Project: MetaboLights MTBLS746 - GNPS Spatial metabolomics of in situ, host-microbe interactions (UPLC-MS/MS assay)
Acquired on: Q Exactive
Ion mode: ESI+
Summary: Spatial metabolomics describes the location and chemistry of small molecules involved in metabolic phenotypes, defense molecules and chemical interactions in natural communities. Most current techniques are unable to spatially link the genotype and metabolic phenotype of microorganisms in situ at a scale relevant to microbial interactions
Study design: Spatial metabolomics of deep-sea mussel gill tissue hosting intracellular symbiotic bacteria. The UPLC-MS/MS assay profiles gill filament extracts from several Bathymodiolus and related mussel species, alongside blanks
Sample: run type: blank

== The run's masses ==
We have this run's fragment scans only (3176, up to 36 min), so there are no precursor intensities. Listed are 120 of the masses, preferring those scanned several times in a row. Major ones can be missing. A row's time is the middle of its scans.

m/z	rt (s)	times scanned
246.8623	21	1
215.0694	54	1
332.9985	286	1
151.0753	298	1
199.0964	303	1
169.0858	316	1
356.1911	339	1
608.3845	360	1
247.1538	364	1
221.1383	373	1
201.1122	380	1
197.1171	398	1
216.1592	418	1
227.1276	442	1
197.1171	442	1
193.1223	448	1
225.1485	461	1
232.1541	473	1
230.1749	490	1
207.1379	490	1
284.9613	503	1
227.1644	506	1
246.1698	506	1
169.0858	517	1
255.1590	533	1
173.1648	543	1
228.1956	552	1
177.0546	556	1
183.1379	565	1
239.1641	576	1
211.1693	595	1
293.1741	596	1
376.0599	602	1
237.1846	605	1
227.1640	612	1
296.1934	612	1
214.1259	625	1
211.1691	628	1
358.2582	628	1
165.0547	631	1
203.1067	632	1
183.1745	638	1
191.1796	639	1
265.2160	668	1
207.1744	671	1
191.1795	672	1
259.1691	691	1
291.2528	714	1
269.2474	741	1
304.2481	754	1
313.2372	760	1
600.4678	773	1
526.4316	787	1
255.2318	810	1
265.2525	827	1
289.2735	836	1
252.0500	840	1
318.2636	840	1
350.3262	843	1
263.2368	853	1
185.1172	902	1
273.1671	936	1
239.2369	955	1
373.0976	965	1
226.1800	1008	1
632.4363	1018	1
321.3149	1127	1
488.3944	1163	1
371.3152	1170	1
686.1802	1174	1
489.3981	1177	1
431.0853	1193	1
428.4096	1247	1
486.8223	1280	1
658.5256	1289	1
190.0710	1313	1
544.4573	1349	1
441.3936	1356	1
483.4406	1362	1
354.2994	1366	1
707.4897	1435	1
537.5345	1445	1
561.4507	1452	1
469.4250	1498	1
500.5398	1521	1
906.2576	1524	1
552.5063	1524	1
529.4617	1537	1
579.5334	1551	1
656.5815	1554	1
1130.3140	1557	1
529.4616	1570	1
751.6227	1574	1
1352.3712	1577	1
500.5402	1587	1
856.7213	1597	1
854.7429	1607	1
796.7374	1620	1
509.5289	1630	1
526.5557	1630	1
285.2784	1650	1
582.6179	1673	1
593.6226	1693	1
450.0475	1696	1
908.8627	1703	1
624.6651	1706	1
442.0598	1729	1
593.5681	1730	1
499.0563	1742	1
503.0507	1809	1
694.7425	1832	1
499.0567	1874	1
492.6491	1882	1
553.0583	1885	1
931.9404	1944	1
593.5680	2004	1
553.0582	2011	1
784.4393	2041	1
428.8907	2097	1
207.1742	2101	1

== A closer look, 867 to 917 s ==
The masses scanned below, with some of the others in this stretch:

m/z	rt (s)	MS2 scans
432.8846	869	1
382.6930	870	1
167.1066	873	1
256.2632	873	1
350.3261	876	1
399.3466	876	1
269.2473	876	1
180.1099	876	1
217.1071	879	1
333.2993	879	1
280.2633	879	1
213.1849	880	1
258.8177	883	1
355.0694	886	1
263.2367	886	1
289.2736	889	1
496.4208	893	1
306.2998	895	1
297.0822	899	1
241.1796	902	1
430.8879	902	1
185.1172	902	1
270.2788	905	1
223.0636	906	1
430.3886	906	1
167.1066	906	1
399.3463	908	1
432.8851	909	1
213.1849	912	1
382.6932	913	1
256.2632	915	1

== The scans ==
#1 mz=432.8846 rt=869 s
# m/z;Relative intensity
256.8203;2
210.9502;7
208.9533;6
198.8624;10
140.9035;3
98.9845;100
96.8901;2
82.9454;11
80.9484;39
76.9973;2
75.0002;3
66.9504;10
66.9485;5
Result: Likely inorganic or metal-containing ion.

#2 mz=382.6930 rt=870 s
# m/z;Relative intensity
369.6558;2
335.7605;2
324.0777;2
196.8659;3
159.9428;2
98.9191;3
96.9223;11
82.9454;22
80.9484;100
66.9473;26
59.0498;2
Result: Likely inorganic or metal-containing ion.

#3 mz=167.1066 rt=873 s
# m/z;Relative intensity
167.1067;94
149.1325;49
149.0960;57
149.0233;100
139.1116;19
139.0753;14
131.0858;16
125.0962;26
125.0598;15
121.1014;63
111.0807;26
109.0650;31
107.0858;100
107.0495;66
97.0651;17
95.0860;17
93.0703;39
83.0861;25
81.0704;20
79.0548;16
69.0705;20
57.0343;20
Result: Ion C10H15O2+, likely [M+H]+ of C10H14O2; structure open.
Peak assignments:
- m/z 57.0343 C3H5O+
- m/z 69.0705 C5H9+ loss of C5H6O2
- m/z 79.0548 C6H7+ loss of C4H8O2
- m/z 81.0704 C6H9+ loss of C4H6O2
- m/z 83.0861 C6H11+ loss of C4H4O2
- m/z 93.0703 C7H9+ loss of C3H6O2
- m/z 95.0860 C7H11+ loss of C3H4O2
- m/z 97.0651 C6H9O+ loss of C4H6O
- m/z 107.0495 C7H7O+ loss of C3H8O
- m/z 107.0858 C8H11+ loss of C2H4O2
- m/z 109.0650 C7H9O+ loss of C3H6O
- m/z 111.0807 C7H11O+ loss of C3H4O
- m/z 121.1014 C9H13+ loss of CH2O2
- m/z 125.0598 C7H9O2+ loss of C3H6
- m/z 125.0962 C8H13O+ loss of C2H2O
- m/z 131.0858 C10H11+ loss of 2 H2O
- m/z 139.0753 C8H11O2+ loss of C2H4
- m/z 139.1116 C9H15O+ loss of CO
- m/z 149.0960 C10H13O+ loss of H2O
- m/z 167.1067 C10H15O2+ (precursor)
Candidates for C10H14O2 [M+H]+, with the chance of each:
- Nepetalactone, CC1=COC(=O)C2C(C)CCC12, p=0.03
- 4-(3-hydroxybutyl)phenol, CC(O)CCc1ccc(O)cc1, p=0.03
- 3a,6-dimethyl-3,4,5,7a-tetrahydro-1-benzofuran-2-one, CC1=CC2OC(=O)CC2(C)CC1, p=0.03
- not listed, p=0.91

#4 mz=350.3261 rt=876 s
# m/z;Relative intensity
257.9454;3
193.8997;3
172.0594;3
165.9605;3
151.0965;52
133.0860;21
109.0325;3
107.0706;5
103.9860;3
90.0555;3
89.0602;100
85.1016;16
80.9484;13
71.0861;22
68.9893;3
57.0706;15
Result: Tentatively 2-[2-(2-tridecoxyethoxy)ethoxy]ethanol, CCCCCCCCCCCCCOCCOCCOCCO or a related isomer (C19H40O4, [M+NH4]+). Likely class: Organooxygen compounds.
Peak assignments:
- m/z 57.0706 C4H9+
- m/z 71.0861 C5H11+
- m/z 85.1016 C6H13+
- m/z 107.0706 C4H11O3+
- m/z 151.0965 C6H15O4+
Candidates for C19H40O4 [M+NH4]+, with the chance of each:
- 2-[2-(2-tridecoxyethoxy)ethoxy]ethanol, CCCCCCCCCCCCCOCCOCCOCCO, p=0.34
- 2-[2-[2-(11-methyldodecoxy)ethoxy]ethoxy]ethanol, CC(C)CCCCCCCCCCOCCOCCOCCO, p=0.07
- not listed, p=0.59

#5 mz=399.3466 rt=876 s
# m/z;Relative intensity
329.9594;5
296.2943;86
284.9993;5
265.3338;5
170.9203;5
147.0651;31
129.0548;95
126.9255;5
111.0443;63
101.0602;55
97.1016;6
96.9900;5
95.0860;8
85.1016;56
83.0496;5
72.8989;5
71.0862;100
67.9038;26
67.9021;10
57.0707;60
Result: Ion C24H47O4+, likely [M+H]+ of C24H46O4; structure open.
Peak assignments:
- m/z 57.0707 C4H9+
- m/z 71.0862 C5H11+
- m/z 83.0496 C5H7O+
- m/z 85.1016 C6H13+
- m/z 95.0860 C7H11+
- m/z 97.1016 C7H13+
- m/z 101.0602 C5H9O2+
- m/z 111.0443 C6H7O2+
- m/z 129.0548 C6H9O3+
- m/z 147.0651 C6H11O4+
Candidates for C24H46O4 [M+H]+, with the chance of each:
- bis(7-methyloctyl) hexanedioate, CC(C)CCCCCCOC(=O)CCCCC(=O)OCCCCCCC(C)C, p=0.16
- dinonyl hexanedioate, CCCCCCCCCOC(=O)CCCCC(=O)OCCCCCCCCC, p=0.03
- not listed, p=0.81

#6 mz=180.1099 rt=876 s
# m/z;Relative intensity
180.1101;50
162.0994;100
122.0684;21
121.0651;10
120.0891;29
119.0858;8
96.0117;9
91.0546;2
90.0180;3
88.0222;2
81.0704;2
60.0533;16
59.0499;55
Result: Composition C11H15O2+; not identified further. What was isolated is the M+1 isotope of that ion.

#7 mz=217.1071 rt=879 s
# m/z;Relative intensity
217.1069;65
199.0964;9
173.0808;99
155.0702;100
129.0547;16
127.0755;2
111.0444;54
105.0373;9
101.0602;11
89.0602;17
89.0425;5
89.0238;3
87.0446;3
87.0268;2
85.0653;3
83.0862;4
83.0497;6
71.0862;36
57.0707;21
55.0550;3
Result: Tentatively Lactone G (AA-DEG), O=C1CCCCC(=O)OCCOCCO1 or a related isomer (C10H16O5, [M+H]+).
Peak assignments:
- m/z 57.0707 C4H9+
- m/z 71.0862 C5H11+
- m/z 83.0497 C5H7O+
- m/z 89.0602 C4H9O2+
- m/z 101.0602 C5H9O2+
- m/z 111.0444 C6H7O2+
- m/z 129.0547 C6H9O3+ loss of C4H8O2
- m/z 155.0702 C8H11O3+ loss of C2H6O2
- m/z 173.0808 C8H13O4+ loss of C2H4O
- m/z 199.0964 C10H15O4+ loss of H2O
- m/z 217.1069 C10H17O5+ (precursor)
Candidates for C10H16O5 [M+H]+, with the chance of each:
- Lactone G (AA-DEG), O=C1CCCCC(=O)OCCOCCO1, p=0.30
- not listed, p=0.70

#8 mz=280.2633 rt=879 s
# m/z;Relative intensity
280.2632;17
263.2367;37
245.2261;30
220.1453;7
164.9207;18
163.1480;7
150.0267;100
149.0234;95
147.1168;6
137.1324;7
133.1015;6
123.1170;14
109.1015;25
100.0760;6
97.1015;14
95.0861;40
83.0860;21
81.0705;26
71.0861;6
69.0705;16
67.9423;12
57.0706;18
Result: Composition C18H34NO+; not identified further.
Peak assignments:
- m/z 57.0706 C4H9+
- m/z 69.0705 C5H9+
- m/z 71.0861 C5H11+
- m/z 81.0705 C6H9+
- m/z 83.0860 C6H11+
- m/z 95.0861 C7H11+
- m/z 97.1015 C7H13+
- m/z 100.0760 C5H10NO+
- m/z 109.1015 C8H13+
- m/z 123.1170 C9H15+
- m/z 133.1015 C10H13+
- m/z 137.1324 C10H17+
- m/z 147.1168 C11H15+
- m/z 163.1480 C12H19+
- m/z 245.2261 C18H29+ loss of H2O + NH3
- m/z 263.2367 C18H31O+ loss of NH3
- m/z 280.2632 C18H34NO+ (precursor)

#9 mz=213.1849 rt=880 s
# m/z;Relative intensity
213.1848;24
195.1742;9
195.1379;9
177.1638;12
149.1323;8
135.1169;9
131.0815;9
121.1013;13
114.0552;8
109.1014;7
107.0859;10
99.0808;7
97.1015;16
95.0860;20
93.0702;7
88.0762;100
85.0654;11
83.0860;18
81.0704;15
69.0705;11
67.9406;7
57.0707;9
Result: Composition C13H25O2+; not identified further.

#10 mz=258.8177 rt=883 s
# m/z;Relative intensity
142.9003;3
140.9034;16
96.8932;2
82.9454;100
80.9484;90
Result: Likely inorganic or metal-containing ion.

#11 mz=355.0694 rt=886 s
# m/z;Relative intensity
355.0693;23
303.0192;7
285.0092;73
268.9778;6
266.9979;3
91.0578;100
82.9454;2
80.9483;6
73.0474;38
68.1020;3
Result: Likely siloxane background ion.

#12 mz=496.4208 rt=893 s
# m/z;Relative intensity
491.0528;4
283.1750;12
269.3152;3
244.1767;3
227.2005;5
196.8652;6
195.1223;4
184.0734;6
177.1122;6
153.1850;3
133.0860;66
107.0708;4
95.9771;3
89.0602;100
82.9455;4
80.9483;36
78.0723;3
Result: Ion C26H58NO7+, likely [M+NH4]+ of C26H54O7; structure open.
Peak assignments:
- m/z 227.2005 C14H27O2+
- m/z 283.1750 C12H27O7+

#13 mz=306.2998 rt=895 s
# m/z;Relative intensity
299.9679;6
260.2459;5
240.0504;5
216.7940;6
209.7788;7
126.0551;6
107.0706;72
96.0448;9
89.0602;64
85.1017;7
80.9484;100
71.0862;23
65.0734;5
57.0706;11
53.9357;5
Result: Ion formula probably C17H40NO3+.
Peak assignments:
- m/z 57.0706 C4H9+
- m/z 71.0862 C5H11+
- m/z 85.1017 C6H13+
- m/z 107.0706 C4H11O3+
Candidates for C17H36O3 [M+NH4]+, with the chance of each:
- 2-(2-tridecoxyethoxy)ethanol, CCCCCCCCCCCCCOCCOCCO, p=0.39
- not listed, p=0.61

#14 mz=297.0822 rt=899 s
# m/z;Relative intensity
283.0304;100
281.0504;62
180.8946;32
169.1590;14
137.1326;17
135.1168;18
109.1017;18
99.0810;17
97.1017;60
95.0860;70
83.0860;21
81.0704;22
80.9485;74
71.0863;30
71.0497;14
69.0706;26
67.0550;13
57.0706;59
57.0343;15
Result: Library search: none. No confident formula. Low-mass fragments fit 95.0860 C7H11+, 83.0860 C6H11+, 81.0704 C6H9+, 71.0863 C5H11+, 71.0497 C4H7O+, 69.0706 C5H9+, 67.0550 C5H7+, 57.0706 C4H9+, 57.0343 C3H5O+.

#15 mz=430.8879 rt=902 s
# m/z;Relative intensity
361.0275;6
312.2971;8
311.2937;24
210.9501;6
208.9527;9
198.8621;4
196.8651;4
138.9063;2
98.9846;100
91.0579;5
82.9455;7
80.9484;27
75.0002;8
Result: Likely inorganic or metal-containing ion.

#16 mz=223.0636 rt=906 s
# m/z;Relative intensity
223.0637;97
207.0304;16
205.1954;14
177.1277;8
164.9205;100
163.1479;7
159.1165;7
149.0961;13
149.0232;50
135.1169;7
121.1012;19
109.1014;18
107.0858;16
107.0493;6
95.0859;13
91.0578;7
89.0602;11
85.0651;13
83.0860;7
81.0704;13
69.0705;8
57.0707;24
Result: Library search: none. No confident formula. Low-mass fragments fit 107.0858 C8H11+, 107.0493 C7H7O+, 95.0859 C7H11+, 89.0602 C4H9O2+, 85.0651 C5H9O+, 83.0860 C6H11+, 81.0704 C6H9+, 69.0705 C5H9+, 57.0707 C4H9+.

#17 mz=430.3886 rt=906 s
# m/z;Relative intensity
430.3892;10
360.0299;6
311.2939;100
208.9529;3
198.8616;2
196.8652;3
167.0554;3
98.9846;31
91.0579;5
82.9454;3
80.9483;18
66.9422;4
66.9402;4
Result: Ion formula probably C25H52NO4+.

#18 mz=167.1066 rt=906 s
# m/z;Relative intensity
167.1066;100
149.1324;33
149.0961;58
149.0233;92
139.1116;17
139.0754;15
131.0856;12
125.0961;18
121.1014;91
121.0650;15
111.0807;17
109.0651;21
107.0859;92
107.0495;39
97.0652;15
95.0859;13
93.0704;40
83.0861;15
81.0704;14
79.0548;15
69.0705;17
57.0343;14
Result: Ion C10H15O2+, likely [M+H]+ of C10H14O2; structure open.
Peak assignments:
- m/z 57.0343 C3H5O+
- m/z 69.0705 C5H9+ loss of C5H6O2
- m/z 79.0548 C6H7+ loss of C4H8O2
- m/z 81.0704 C6H9+ loss of C4H6O2
- m/z 83.0861 C6H11+ loss of C4H4O2
- m/z 93.0704 C7H9+ loss of C3H6O2
- m/z 95.0859 C7H11+ loss of C3H4O2
- m/z 97.0652 C6H9O+ loss of C4H6O
- m/z 107.0495 C7H7O+ loss of C3H8O
- m/z 107.0859 C8H11+ loss of C2H4O2
- m/z 109.0651 C7H9O+ loss of C3H6O
- m/z 111.0807 C7H11O+ loss of C3H4O
- m/z 121.0650 C8H9O+ loss of C2H6O
- m/z 121.1014 C9H13+ loss of CH2O2
- m/z 125.0961 C8H13O+ loss of C2H2O
- m/z 131.0856 C10H11+ loss of 2 H2O
- m/z 139.0754 C8H11O2+ loss of C2H4
- m/z 139.1116 C9H15O+ loss of CO
- m/z 149.0961 C10H13O+ loss of H2O
- m/z 167.1066 C10H15O2+ (precursor)

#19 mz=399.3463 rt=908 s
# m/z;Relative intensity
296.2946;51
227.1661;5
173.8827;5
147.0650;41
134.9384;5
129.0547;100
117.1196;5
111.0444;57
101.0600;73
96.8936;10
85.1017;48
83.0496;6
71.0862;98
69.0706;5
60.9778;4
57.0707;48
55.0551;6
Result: Ion C24H47O4+, likely [M+H]+ of C24H46O4; structure open. Likely class: Fatty Acyls.
Peak assignments:
- m/z 55.0551 C4H7+
- m/z 57.0707 C4H9+
- m/z 69.0706 C5H9+
- m/z 71.0862 C5H11+
- m/z 83.0496 C5H7O+
- m/z 85.1017 C6H13+
- m/z 101.0600 C5H9O2+
- m/z 111.0444 C6H7O2+
- m/z 129.0547 C6H9O3+
- m/z 147.0650 C6H11O4+
Candidates for C24H46O4 [M+H]+, with the chance of each:
- bis(7-methyloctyl) hexanedioate, CC(C)CCCCCCOC(=O)CCCCC(=O)OCCCCCCC(C)C, p=0.16
- dinonyl hexanedioate, CCCCCCCCCOC(=O)CCCCC(=O)OCCCCCCCCC, p=0.03
- not listed, p=0.81

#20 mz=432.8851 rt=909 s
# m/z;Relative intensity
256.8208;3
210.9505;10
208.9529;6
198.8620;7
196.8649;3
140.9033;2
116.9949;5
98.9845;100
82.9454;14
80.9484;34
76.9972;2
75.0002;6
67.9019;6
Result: Likely inorganic or metal-containing ion.

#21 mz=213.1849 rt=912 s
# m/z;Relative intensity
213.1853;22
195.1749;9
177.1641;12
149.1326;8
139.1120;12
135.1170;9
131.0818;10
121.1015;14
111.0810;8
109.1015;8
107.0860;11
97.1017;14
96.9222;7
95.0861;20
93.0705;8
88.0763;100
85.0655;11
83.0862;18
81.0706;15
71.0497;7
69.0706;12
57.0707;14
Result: Ion C13H25O2+, likely [M+H]+ of C13H24O2; structure open.
Peak assignments:
- m/z 57.0707 C4H9+
- m/z 69.0706 C5H9+
- m/z 71.0497 C4H7O+
- m/z 81.0706 C6H9+
- m/z 83.0862 C6H11+
- m/z 85.0655 C5H9O+
- m/z 93.0705 C7H9+
- m/z 95.0861 C7H11+
- m/z 97.1017 C7H13+
- m/z 107.0860 C8H11+
- m/z 109.1015 C8H13+
- m/z 111.0810 C7H11O+
- m/z 135.1170 C10H15+
- m/z 139.1120 C9H15O+ loss of C4H10O
- m/z 149.1326 C11H17+
- m/z 177.1641 C13H21+ loss of 2 H2O
- m/z 195.1749 C13H23O+ loss of H2O
- m/z 213.1853 C13H25O2+ (precursor)

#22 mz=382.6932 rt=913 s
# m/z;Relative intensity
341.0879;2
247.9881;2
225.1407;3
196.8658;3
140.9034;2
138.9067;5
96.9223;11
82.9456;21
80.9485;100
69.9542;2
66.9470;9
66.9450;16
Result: Likely inorganic or metal-containing ion.

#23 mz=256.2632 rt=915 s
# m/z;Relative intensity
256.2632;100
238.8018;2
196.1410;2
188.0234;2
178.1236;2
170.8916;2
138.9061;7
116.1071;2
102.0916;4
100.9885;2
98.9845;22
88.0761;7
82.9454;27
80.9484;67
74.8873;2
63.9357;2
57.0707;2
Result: Ion formula probably C16H34NO+. The call may need more than this one scan. Some main peaks are unassigned, so the spectrum may be mixed.

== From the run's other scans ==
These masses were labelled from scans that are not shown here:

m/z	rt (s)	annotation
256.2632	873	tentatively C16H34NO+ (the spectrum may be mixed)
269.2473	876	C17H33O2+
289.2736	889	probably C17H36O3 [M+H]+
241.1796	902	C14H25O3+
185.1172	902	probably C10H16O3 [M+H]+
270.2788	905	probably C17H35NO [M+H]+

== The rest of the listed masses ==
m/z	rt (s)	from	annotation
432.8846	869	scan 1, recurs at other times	probably an inorganic or metal-containing ion (perhaps background, or a peak's tail)
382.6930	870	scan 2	probably an inorganic or metal-containing ion
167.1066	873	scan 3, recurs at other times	probably C10H14O2 [M+H]+ (perhaps background, or a peak's tail)
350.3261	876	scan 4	tentatively 2-[2-(2-tridecoxyethoxy)ethoxy]ethanol or an isomer, C19H40O4 [M+NH4]+, usually a lab contaminant
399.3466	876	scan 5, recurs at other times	probably C24H46O4 [M+H]+ (perhaps background, or a peak's tail)
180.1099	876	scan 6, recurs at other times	perhaps an isotope peak of C11H15O2+ (perhaps background, or a peak's tail)
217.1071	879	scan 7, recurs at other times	tentatively Lactone G (AA-DEG) or an isomer, C10H16O5 [M+H]+, usually a lab contaminant (perhaps background, or a peak's tail)
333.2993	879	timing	probably [M+H]+ of the molecule that gives 350.3261 (tentatively 2-[2-(2-tridecoxyethoxy)ethoxy]ethanol or an isomer), usually a lab contaminant
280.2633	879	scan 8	C18H34NO+
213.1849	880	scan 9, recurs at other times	probably C13H25O2+ (perhaps background, or a peak's tail)
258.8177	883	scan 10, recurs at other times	probably an inorganic or metal-containing ion (perhaps background, or a peak's tail)
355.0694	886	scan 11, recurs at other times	probably a siloxane background ion (perhaps background, or a peak's tail)
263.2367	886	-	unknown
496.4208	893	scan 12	probably C26H54O7 [M+NH4]+
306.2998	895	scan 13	tentatively C17H40NO3+, in a PEG-type series, so probably a contaminant
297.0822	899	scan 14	unknown
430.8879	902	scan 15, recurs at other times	probably an inorganic or metal-containing ion (perhaps background, or a peak's tail)
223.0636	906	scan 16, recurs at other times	unknown (perhaps background, or a peak's tail)
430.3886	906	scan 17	tentatively C25H52NO4+
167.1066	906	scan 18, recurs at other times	probably C10H14O2 [M+H]+ (perhaps background, or a peak's tail)
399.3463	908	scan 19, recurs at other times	probably C24H46O4 [M+H]+ (perhaps background, or a peak's tail)
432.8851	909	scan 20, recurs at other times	probably an inorganic or metal-containing ion (perhaps background, or a peak's tail)
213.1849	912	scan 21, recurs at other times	probably C13H24O2 [M+H]+ (perhaps background, or a peak's tail)
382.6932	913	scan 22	probably an inorganic or metal-containing ion
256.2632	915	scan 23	tentatively C16H34NO+ (the spectrum may be mixed)

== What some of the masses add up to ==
- At 876 s, 2 masses probably come from one molecule, tentatively 2-[2-(2-tridecoxyethoxy)ethoxy]ethanol or an isomer (C19H40O4), usually a lab contaminant: 350.3261 [M+NH4]+ and 333.2993 [M+H]+.